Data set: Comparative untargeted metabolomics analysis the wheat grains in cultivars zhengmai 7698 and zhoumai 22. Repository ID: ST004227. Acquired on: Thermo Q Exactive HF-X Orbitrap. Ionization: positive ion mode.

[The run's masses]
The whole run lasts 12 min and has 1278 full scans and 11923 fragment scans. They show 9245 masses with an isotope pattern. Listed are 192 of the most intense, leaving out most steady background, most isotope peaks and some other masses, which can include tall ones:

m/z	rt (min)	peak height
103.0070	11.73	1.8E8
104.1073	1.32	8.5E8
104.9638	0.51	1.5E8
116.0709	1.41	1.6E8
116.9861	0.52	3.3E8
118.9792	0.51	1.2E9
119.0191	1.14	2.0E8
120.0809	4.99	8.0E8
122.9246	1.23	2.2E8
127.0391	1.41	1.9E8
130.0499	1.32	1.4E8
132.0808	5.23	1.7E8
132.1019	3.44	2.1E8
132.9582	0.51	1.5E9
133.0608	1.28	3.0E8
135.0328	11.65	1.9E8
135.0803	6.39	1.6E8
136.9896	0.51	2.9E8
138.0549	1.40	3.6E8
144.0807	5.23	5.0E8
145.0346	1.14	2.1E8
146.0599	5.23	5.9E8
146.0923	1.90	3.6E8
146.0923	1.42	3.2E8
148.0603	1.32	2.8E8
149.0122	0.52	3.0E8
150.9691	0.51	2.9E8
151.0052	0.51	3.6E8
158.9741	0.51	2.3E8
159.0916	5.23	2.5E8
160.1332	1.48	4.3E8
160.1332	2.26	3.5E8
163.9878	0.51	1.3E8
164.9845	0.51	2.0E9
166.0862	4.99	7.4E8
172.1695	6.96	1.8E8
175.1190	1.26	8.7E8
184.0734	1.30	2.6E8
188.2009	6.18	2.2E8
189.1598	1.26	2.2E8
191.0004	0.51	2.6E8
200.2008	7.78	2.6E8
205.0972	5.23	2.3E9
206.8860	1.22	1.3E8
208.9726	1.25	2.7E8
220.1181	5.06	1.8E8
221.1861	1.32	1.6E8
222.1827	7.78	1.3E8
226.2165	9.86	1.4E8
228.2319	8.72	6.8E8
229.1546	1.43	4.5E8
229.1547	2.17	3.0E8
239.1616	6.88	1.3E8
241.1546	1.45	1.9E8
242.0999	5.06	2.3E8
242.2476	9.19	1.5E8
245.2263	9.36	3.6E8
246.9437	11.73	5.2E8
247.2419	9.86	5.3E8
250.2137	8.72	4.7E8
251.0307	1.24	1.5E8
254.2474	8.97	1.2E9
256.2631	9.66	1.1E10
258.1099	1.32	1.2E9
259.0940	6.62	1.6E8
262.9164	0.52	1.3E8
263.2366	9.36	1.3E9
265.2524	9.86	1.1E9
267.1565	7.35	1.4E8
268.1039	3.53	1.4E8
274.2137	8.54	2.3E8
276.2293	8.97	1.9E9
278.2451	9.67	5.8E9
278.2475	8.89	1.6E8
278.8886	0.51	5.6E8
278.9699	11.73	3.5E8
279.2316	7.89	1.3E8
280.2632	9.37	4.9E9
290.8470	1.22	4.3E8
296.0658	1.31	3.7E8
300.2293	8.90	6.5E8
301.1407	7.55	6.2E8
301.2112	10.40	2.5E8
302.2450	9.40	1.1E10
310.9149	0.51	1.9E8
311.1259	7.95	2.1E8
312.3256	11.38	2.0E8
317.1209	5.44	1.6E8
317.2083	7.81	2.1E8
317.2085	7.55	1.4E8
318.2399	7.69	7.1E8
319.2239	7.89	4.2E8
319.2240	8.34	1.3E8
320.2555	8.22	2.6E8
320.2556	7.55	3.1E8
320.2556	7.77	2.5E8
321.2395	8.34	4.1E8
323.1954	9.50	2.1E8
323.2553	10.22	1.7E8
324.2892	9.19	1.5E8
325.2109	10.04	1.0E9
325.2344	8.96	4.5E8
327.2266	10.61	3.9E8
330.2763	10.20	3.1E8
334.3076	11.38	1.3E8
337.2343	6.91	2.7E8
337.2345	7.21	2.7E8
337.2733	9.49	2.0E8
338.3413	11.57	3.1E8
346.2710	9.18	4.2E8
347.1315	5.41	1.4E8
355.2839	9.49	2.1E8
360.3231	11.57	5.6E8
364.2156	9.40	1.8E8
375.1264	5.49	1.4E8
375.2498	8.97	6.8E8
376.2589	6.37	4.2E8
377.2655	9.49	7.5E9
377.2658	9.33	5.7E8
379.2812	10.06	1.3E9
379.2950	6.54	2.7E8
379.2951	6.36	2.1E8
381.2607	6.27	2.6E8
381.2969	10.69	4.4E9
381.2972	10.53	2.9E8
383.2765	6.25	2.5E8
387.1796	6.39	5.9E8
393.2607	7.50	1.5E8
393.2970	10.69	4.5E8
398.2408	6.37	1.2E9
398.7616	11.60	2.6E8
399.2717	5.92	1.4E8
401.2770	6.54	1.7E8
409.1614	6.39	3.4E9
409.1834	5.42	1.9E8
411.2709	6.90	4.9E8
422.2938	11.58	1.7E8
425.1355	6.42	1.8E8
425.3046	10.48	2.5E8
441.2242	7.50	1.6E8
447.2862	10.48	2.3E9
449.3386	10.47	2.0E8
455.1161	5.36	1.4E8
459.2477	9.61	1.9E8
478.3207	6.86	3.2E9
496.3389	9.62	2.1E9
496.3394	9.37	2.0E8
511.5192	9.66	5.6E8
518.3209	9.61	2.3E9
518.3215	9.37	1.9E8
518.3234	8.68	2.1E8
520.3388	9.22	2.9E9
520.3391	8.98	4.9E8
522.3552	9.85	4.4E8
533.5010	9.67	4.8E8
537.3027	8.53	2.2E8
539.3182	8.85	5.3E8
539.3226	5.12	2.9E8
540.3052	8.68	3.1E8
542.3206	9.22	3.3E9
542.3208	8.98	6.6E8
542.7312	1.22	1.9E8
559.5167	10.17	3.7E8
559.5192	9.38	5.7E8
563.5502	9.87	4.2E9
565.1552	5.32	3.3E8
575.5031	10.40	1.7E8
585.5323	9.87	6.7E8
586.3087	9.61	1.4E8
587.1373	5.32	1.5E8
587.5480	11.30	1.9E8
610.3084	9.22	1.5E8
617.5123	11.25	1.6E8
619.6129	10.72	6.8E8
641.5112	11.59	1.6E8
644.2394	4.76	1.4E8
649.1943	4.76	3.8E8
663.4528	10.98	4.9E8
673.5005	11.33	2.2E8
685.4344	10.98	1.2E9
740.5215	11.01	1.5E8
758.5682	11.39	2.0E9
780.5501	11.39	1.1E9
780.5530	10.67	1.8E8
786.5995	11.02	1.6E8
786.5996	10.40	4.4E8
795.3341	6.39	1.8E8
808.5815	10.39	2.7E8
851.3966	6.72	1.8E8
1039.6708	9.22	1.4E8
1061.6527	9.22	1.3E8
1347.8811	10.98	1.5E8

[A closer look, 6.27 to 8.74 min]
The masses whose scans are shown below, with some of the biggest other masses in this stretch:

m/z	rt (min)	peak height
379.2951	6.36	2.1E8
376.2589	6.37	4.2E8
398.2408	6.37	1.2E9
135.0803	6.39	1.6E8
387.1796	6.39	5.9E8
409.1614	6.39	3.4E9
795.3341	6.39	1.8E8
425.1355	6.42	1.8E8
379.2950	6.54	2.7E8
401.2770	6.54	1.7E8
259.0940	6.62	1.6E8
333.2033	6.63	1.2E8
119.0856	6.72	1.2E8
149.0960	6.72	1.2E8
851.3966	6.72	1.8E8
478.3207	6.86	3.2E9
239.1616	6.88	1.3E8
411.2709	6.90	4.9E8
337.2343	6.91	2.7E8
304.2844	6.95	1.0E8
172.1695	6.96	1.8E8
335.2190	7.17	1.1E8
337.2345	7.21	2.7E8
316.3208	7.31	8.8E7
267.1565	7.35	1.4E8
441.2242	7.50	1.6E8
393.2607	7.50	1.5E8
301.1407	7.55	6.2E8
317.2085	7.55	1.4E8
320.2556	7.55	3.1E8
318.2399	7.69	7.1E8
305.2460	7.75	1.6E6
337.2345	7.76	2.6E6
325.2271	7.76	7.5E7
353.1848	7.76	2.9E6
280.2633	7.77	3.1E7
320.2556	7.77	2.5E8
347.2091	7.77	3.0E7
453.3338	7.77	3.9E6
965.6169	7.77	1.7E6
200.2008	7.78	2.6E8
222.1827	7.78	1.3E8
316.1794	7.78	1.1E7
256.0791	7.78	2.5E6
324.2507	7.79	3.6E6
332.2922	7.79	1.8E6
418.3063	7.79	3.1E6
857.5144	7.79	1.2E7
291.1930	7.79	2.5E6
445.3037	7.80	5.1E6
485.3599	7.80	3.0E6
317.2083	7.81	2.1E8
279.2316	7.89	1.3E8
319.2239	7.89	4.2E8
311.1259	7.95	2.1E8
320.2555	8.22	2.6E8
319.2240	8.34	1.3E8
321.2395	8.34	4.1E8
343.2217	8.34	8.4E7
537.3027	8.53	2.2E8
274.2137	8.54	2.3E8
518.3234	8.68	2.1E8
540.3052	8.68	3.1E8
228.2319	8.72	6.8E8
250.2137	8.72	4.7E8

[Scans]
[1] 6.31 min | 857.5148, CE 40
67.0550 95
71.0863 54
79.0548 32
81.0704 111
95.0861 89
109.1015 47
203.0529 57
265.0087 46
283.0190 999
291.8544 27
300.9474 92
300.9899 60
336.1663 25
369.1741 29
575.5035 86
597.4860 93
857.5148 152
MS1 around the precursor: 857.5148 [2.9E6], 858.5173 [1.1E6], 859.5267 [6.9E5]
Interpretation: Likely formula C43H79O13P ([M+Na]+, ion C43H79NaO13P+). Estimated probability 0.91. Likely class: Glycerophospholipids.
Peaks: 67.0550 C5H7+ | 71.0863 C5H11+ | 81.0704 C6H9+ | 95.0861 C7H11+ | 109.1015 C8H13+ | 203.0529 C6H12NaO6+ | 265.0087 C6H11NaO8P+ | 283.0190 C6H13NaO9P+ | 857.5148 C43H79NaO13P+ (precursor)

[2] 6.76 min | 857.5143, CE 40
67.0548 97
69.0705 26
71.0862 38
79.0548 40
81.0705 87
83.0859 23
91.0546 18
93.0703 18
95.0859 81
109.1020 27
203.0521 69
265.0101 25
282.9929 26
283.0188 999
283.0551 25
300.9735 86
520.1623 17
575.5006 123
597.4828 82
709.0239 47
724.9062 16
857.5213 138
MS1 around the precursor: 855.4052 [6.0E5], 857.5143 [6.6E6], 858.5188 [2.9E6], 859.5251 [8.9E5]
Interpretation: Likely formula C43H79O13P ([M+Na]+, ion C43H79NaO13P+). Estimated probability 0.90. Likely class: Glycerophospholipids.
Peaks: 67.0548 C5H7+ | 81.0705 C6H9+ | 95.0859 C7H11+ | 283.0188 C6H13NaO9P+ | 300.9735 C8H7NaO9P+ | 575.5006 C35H68NaO4+ | 857.5213 C43H79NaO13P+ (precursor)

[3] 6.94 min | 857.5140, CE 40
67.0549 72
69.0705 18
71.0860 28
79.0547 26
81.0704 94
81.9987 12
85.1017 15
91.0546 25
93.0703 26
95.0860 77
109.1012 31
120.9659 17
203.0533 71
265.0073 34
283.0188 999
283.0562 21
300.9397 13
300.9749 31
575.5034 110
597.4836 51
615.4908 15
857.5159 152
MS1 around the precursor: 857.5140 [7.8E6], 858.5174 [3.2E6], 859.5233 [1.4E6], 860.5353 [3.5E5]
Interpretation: Likely formula C43H79O13P ([M+Na]+, ion C43H79NaO13P+). Estimated probability 0.92. Likely class: Glycerophospholipids.
Peaks: 67.0549 C5H7+ | 81.0704 C6H9+ | 95.0860 C7H11+ | 203.0533 C6H12NaO6+ | 283.0188 C6H13NaO9P+ | 857.5159 C43H79NaO13P+ (precursor)

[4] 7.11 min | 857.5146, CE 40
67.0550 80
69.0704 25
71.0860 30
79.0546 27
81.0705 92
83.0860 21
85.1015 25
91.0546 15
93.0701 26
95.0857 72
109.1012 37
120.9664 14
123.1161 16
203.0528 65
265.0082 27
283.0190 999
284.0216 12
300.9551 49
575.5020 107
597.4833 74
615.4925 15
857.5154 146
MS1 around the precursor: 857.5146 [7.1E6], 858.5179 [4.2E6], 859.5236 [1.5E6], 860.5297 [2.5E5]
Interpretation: Likely formula C43H79O13P ([M+Na]+, ion C43H79NaO13P+). Estimated probability 0.98. Likely class: Glycerophospholipids.
Peaks: 67.0550 C5H7+ | 81.0705 C6H9+ | 95.0857 C7H11+ | 203.0528 C6H12NaO6+ | 283.0190 C6H13NaO9P+ | 575.5020 C35H68NaO4+ | 857.5154 C43H79NaO13P+ (precursor)

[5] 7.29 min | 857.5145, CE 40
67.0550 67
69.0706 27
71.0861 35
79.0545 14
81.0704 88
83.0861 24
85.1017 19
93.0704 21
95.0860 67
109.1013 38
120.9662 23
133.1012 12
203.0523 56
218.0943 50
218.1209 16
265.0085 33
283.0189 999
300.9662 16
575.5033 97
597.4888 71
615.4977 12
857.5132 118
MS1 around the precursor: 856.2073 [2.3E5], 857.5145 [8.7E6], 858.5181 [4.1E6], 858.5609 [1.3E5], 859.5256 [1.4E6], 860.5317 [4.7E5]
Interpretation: Likely formula C43H79O13P ([M+Na]+, ion C43H79NaO13P+). Estimated probability 0.92. Likely class: Glycerophospholipids.
Peaks: 67.0550 C5H7+ | 81.0704 C6H9+ | 95.0860 C7H11+ | 203.0523 C6H12NaO6+ | 283.0189 C6H13NaO9P+ | 857.5132 C43H79NaO13P+ (precursor)

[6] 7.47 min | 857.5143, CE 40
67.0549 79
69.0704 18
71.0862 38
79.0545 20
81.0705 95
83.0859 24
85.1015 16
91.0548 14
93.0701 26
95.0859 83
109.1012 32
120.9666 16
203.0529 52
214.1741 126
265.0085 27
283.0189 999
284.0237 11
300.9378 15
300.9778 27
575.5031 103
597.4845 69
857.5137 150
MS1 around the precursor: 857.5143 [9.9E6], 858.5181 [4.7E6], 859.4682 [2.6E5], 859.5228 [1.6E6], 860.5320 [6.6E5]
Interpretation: Likely formula C43H79O13P ([M+Na]+, ion C43H79NaO13P+). Estimated probability 0.92. Likely class: Glycerophospholipids.
Peaks: 67.0549 C5H7+ | 81.0705 C6H9+ | 95.0859 C7H11+ | 203.0529 C6H12NaO6+ | 283.0189 C6H13NaO9P+ | 857.5137 C43H79NaO13P+ (precursor)

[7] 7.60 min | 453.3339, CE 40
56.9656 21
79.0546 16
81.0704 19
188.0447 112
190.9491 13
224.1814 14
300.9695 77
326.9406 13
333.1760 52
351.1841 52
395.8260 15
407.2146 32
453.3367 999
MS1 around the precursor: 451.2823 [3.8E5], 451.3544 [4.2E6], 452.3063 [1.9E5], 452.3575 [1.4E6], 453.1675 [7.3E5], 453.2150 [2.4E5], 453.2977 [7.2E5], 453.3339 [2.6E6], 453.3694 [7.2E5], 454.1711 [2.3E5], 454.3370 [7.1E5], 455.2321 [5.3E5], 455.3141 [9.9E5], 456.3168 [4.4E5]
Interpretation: Small ions: 81.0704 C6H9+, 79.0546 C6H7+.

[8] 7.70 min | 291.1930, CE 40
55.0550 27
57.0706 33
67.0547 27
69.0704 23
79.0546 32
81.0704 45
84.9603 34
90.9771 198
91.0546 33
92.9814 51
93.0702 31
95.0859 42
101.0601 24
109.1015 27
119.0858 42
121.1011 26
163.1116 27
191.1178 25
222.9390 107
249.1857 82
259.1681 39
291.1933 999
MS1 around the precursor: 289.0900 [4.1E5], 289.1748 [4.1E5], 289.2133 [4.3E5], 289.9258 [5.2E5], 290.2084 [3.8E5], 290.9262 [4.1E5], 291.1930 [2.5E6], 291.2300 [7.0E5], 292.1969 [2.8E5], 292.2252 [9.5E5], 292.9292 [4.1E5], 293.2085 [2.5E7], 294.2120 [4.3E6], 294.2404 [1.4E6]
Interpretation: Tentative composition C16H28NaO3+. Estimated probability 0.51.
Peaks: 55.0550 C4H7+ | 57.0706 C4H9+ | 67.0547 C5H7+ | 69.0704 C5H9+ | 79.0546 C6H7+ | 81.0704 C6H9+ | 91.0546 C7H7+ | 93.0702 C7H9+ | 95.0859 C7H11+ | 101.0601 C5H9O2+ | 109.1015 C8H13+ | 119.0858 C9H11+ | 121.1011 C9H13+ | 163.1116 C11H15O+ | 249.1857 C16H25O2+ | 259.1681 C15H24NaO2+ | 291.1933 C16H28NaO3+ (precursor)
Chance of each structure for C16H28O3 [M+Na]+: COC(C)(C)CCCC(C)CC=CC(C)=CC(=O)O: 41% | other: 59%

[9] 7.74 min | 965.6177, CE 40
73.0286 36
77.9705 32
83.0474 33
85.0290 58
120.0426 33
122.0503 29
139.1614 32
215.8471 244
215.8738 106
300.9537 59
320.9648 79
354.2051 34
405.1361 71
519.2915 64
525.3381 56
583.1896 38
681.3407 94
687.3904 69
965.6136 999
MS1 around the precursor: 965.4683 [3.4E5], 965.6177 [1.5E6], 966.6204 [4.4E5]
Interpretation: Small ions: 85.0290 C4H5O2+, 73.0286 C3H5O2+.

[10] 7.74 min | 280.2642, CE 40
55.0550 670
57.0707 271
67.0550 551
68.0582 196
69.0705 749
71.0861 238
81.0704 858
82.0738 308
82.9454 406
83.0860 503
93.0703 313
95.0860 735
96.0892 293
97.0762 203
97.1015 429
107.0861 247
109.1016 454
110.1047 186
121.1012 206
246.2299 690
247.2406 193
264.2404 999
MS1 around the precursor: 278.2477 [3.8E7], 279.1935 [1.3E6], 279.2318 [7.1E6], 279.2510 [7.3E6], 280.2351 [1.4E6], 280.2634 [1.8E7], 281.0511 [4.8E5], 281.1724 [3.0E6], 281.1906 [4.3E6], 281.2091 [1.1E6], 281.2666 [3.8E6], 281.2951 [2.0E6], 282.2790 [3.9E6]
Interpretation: Tentative composition C18H34NO+. Estimated probability 0.72.
Peaks: 55.0550 C4H7+ | 57.0707 C4H9+ | 67.0550 C5H7+ | 69.0705 C5H9+ | 71.0861 C5H11+ | 81.0704 C6H9+ | 83.0860 C6H11+ | 93.0703 C7H9+ | 95.0860 C7H11+ | 97.1015 C7H13+ | 107.0861 C8H11+ | 109.1016 C8H13+ | 121.1012 C9H13+

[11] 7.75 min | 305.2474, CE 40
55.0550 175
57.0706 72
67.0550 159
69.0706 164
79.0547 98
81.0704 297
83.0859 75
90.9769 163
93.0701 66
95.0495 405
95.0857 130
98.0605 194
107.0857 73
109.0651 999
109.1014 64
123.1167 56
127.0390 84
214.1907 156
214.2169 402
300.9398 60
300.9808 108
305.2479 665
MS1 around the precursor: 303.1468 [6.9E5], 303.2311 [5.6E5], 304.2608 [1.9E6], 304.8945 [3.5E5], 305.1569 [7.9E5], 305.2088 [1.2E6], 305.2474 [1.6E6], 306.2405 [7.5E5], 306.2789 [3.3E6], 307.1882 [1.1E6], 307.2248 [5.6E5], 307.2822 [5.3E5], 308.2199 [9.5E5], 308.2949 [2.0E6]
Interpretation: Tentative composition C20H33O2+. Estimated probability 0.85. The spectrum may be mixed.
Peaks: 55.0550 C4H7+ | 57.0706 C4H9+ | 67.0550 C5H7+ | 69.0706 C5H9+ | 79.0547 C6H7+ | 81.0704 C6H9+ | 83.0859 C6H11+ | 93.0701 C7H9+ | 95.0495 C6H7O+ | 95.0857 C7H11+ | 107.0857 C8H11+ | 109.0651 C7H9O+ | 109.1014 C8H13+ | 123.1167 C9H15+ | 305.2479 C20H33O2+ (precursor)

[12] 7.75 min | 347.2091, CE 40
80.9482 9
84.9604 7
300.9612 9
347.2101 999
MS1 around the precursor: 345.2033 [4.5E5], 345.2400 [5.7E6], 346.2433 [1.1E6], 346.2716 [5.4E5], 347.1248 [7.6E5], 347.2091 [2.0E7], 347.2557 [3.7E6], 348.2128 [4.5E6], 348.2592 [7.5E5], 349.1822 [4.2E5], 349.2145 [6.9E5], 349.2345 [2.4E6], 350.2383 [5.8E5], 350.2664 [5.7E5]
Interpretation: Ion formula C21H28N2NaO+; adduct and structure open. Another ion of the same compound would help confirm this.

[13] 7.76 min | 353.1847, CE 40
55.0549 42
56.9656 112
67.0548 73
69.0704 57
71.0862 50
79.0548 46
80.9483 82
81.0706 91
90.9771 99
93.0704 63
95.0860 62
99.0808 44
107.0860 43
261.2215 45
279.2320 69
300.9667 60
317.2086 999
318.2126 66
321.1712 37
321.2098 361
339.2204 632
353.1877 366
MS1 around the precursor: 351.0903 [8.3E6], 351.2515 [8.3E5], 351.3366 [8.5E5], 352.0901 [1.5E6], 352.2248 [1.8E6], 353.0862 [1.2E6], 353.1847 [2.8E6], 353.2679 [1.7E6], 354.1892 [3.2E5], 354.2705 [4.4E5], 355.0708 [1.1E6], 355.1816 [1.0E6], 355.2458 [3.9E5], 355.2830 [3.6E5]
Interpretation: Precursor loses HCl to 317.2086. Small ions: 95.0860 C7H11+, 93.0704 C7H9+, 81.0706 C6H9+, 71.0862 C5H11+, 69.0704 C5H9+, 67.0548 C5H7+. The spectrum may be mixed.

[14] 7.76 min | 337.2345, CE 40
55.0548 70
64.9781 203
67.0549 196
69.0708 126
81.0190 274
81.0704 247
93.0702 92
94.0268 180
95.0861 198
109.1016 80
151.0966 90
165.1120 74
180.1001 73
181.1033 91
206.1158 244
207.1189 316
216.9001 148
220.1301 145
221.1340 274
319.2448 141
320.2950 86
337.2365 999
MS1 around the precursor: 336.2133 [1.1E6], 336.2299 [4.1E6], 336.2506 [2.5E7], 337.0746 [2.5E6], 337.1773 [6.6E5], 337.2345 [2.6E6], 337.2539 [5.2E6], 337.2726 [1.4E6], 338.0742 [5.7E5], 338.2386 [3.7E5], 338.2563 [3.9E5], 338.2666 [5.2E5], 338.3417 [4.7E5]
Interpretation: Tentative composition C20H33O4+. Estimated probability 0.76. The spectrum may be mixed.
Peaks: 55.0548 C4H7+ | 67.0549 C5H7+ | 69.0708 C5H9+ | 81.0704 C6H9+ | 93.0702 C7H9+ | 95.0861 C7H11+ | 109.1016 C8H13+ | 151.0966 C6H15O4+ | 165.1120 C7H17O4+ | 221.1340 C17H17+ | 337.2365 C20H33O4+ (precursor)

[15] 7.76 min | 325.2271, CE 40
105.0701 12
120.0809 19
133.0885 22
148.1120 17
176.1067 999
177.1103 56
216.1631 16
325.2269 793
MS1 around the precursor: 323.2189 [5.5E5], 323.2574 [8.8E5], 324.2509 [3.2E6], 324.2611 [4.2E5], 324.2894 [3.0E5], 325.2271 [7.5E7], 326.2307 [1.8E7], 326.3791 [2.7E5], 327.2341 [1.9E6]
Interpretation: Ion formula C21H29N2O+; adduct and structure open. Estimated probability 0.93. Likely class: Benzene and substituted derivatives.
Peaks: 176.1067 C11H14NO+ | 325.2269 C21H29N2O+ (precursor)

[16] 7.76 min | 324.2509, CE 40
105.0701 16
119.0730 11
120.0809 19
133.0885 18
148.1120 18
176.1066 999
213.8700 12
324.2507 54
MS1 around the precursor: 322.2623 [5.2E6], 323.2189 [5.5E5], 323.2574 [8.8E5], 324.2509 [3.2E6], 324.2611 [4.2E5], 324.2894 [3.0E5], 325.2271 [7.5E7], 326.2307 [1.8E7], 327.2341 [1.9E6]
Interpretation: Not annotated.

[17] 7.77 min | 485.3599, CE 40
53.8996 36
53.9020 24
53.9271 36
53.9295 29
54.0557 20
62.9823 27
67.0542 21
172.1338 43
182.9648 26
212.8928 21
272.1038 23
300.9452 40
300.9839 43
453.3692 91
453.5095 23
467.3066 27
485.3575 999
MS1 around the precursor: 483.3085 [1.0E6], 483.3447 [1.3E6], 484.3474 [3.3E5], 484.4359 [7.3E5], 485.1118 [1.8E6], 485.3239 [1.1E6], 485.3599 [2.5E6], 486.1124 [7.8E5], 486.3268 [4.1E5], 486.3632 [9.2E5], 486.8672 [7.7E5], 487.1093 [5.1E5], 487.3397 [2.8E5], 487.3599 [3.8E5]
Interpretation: Small ions: 172.1338 C9H18NO2+, 67.0542 C5H7+. The spectrum may be mixed.

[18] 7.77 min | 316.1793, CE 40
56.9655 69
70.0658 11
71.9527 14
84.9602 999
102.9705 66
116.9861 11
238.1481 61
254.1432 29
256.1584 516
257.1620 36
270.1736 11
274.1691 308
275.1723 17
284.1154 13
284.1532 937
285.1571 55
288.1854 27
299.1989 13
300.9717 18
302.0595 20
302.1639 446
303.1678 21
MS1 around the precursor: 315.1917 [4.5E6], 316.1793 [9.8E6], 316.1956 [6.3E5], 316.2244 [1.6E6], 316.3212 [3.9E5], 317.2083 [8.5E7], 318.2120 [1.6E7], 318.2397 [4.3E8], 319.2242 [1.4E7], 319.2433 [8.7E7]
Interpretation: Precursor loses CH4O to 284.1532, C2H2O to 274.1691, C2H4O2 to 256.1584.

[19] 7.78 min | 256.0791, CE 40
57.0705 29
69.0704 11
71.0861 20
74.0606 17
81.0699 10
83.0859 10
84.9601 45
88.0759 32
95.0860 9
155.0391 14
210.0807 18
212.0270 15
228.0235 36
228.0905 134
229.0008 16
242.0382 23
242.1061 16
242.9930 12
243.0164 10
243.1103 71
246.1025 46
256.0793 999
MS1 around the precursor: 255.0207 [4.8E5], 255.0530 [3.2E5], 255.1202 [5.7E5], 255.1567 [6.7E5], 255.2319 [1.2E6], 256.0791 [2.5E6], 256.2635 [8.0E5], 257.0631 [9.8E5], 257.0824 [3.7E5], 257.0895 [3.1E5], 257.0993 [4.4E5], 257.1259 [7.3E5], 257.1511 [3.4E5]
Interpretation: Small ions: 88.0759 C4H10NO+, 74.0606 C3H8NO+, 71.0861 C5H11+, 69.0704 C5H9+, 57.0705 C4H9+.

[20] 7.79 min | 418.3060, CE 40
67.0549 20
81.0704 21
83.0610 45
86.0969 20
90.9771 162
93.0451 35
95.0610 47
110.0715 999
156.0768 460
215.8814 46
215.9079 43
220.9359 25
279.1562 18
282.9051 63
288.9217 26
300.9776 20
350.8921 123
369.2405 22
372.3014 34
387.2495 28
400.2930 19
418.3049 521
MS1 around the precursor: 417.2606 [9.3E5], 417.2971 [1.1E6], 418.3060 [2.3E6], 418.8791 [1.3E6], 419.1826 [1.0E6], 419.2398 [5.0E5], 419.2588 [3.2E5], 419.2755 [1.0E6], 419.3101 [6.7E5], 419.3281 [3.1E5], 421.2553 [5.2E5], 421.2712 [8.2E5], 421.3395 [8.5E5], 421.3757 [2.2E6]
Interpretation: C24H39N3O3, [M+H]+: *NC(Cc1ncc[nH]1)C(=O)O with * = one 18:2 acyl chain or an isomer (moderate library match). Alternative with the same formula: FA 18:2 amide of histidine.
Peaks: 67.0549 C5H7+ | 81.0704 C6H9+ | 83.0610 C4H7N2+ | 93.0451 C5H5N2+ | 95.0610 C5H7N2+ | 110.0715 C5H8N3+ | 156.0768 C6H10N3O2+ | 418.3049 C24H40N3O3+ (precursor)

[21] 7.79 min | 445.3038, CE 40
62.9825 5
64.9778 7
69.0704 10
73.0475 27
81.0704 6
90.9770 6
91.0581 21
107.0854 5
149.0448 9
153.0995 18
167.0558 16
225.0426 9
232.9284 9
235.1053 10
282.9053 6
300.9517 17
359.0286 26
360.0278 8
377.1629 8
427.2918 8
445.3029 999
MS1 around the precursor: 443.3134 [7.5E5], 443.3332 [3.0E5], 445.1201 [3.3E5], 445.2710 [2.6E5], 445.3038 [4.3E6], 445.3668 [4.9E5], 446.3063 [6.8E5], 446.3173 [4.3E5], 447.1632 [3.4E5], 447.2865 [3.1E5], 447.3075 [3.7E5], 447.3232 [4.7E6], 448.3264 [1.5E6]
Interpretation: Small ions: 107.0854 C8H11+, 81.0704 C6H9+, 69.0704 C5H9+.

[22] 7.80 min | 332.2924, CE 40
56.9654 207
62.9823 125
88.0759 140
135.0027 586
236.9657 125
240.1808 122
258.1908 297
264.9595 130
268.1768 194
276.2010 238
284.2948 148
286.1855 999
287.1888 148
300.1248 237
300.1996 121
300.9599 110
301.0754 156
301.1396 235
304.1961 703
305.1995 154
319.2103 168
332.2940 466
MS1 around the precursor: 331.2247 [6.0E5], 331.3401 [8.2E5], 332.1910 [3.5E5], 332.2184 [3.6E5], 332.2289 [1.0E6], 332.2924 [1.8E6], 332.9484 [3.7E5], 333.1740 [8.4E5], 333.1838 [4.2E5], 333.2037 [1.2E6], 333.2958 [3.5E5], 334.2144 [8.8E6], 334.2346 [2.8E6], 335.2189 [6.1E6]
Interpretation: Small ions: 88.0759 C4H10NO+. The spectrum may be mixed.

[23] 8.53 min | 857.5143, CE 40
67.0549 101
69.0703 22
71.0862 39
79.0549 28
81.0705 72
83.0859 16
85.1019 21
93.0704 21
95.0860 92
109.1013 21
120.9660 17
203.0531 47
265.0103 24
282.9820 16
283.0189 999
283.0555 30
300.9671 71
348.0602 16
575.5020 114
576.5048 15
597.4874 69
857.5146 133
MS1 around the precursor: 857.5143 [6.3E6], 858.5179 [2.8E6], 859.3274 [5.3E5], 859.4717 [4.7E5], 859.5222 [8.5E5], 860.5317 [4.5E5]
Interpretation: Likely formula C43H79O13P ([M+Na]+, ion C43H79NaO13P+). Estimated probability 0.97. Likely class: Glycerophospholipids.
Peaks: 67.0549 C5H7+ | 81.0705 C6H9+ | 95.0860 C7H11+ | 203.0531 C6H12NaO6+ | 283.0189 C6H13NaO9P+ | 575.5020 C35H68NaO4+ | 857.5146 C43H79NaO13P+ (precursor)

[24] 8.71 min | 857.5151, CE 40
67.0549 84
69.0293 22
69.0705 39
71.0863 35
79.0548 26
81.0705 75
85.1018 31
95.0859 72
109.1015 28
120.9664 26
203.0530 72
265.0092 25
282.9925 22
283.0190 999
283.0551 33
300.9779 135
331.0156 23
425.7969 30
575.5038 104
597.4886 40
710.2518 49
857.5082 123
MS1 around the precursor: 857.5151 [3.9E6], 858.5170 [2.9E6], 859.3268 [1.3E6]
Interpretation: Likely formula C43H79O13P ([M+Na]+, ion C43H79NaO13P+). Estimated probability 0.89. Likely class: Glycerophospholipids.
Peaks: 67.0549 C5H7+ | 81.0705 C6H9+ | 95.0859 C7H11+ | 203.0530 C6H12NaO6+ | 283.0190 C6H13NaO9P+ | 857.5082 C43H79NaO13P+ (precursor)

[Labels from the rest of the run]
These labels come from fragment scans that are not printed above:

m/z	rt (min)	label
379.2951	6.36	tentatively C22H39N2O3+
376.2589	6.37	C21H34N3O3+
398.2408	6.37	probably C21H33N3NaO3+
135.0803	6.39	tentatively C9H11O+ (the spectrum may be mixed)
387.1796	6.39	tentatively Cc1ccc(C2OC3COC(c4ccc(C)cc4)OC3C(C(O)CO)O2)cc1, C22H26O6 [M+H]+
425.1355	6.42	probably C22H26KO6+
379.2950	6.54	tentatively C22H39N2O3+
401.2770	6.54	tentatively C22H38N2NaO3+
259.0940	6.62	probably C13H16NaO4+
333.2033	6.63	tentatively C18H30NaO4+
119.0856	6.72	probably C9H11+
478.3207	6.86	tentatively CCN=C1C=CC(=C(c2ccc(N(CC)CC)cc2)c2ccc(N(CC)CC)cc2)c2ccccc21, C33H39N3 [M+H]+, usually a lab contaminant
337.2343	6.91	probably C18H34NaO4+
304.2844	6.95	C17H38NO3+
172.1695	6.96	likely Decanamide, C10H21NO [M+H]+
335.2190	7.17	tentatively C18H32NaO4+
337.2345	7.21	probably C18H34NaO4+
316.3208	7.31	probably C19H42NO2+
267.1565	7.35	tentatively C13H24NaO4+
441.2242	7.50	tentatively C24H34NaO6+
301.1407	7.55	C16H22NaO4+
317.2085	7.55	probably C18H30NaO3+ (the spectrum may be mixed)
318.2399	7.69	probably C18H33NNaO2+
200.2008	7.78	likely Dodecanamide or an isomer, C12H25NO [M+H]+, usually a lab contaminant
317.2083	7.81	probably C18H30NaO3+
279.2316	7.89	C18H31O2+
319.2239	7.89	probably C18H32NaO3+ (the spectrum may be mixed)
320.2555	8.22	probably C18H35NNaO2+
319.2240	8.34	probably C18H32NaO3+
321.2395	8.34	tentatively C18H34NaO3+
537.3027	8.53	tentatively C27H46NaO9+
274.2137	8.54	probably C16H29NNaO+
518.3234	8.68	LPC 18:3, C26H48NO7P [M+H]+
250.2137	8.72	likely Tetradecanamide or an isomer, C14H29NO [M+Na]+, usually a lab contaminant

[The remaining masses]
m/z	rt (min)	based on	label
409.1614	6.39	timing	probably [M+Na]+ of the molecule that gives 387.1796 (C22H26O6)
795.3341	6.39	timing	probably [2M+Na]+ of the molecule that gives 387.1796 (C22H26O6)
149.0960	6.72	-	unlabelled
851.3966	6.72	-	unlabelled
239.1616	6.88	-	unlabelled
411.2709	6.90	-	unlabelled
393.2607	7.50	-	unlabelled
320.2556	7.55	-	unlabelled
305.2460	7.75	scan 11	tentatively C20H33O2+ (the spectrum may be mixed)
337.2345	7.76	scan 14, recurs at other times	tentatively C20H33O4+ (the spectrum may be mixed) (perhaps background, or a peak's tail)
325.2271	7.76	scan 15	C21H29N2O+
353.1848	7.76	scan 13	unlabelled
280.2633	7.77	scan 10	tentatively C18H34NO+
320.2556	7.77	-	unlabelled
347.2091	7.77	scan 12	probably C21H28N2NaO+
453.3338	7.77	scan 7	unlabelled
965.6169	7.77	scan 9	unlabelled
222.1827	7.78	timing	probably [M+Na]+ of the molecule that gives 200.2008 (likely Dodecanamide or an isomer), usually a lab contaminant
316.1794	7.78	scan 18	unlabelled
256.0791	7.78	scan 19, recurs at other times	unlabelled (perhaps background, or a peak's tail)
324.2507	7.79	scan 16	unlabelled
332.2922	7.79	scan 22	unlabelled
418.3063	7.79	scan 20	probably C24H39N3O3 [M+H]+
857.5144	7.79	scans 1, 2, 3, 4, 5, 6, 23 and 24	probably C43H79O13P [M+Na]+
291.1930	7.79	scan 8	tentatively C16H28NaO3+
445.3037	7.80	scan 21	unlabelled
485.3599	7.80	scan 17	unlabelled
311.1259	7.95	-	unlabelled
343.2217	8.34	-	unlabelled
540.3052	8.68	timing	probably [M+Na]+ of the molecule that gives 518.3234 (LPC 18:3)
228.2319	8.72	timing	probably [M+H]+ of the molecule that gives 250.2137 (likely Tetradecanamide or an isomer), usually a lab contaminant

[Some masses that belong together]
- At 6.39 min, 3 masses probably come from one molecule, tentatively Cc1ccc(C2OC3COC(c4ccc(C)cc4)OC3C(C(O)CO)O2)cc1 (C22H26O6): 387.1796 [M+H]+, 409.1614 [M+Na]+ and 795.3341 [2M+Na]+.
- At 7.78 min, 2 masses probably come from one molecule, likely Dodecanamide or an isomer (C12H25NO), usually a lab contaminant: 200.2008 [M+H]+ and 222.1827 [M+Na]+.
- At 8.68 min, 2 masses probably come from one molecule, LPC 18:3 (C26H48NO7P): 518.3234 [M+H]+ and 540.3052 [M+Na]+.
- At 8.72 min, 2 masses probably come from one molecule, likely Tetradecanamide or an isomer (C14H29NO), usually a lab contaminant: 250.2137 [M+Na]+ and 228.2319 [M+H]+.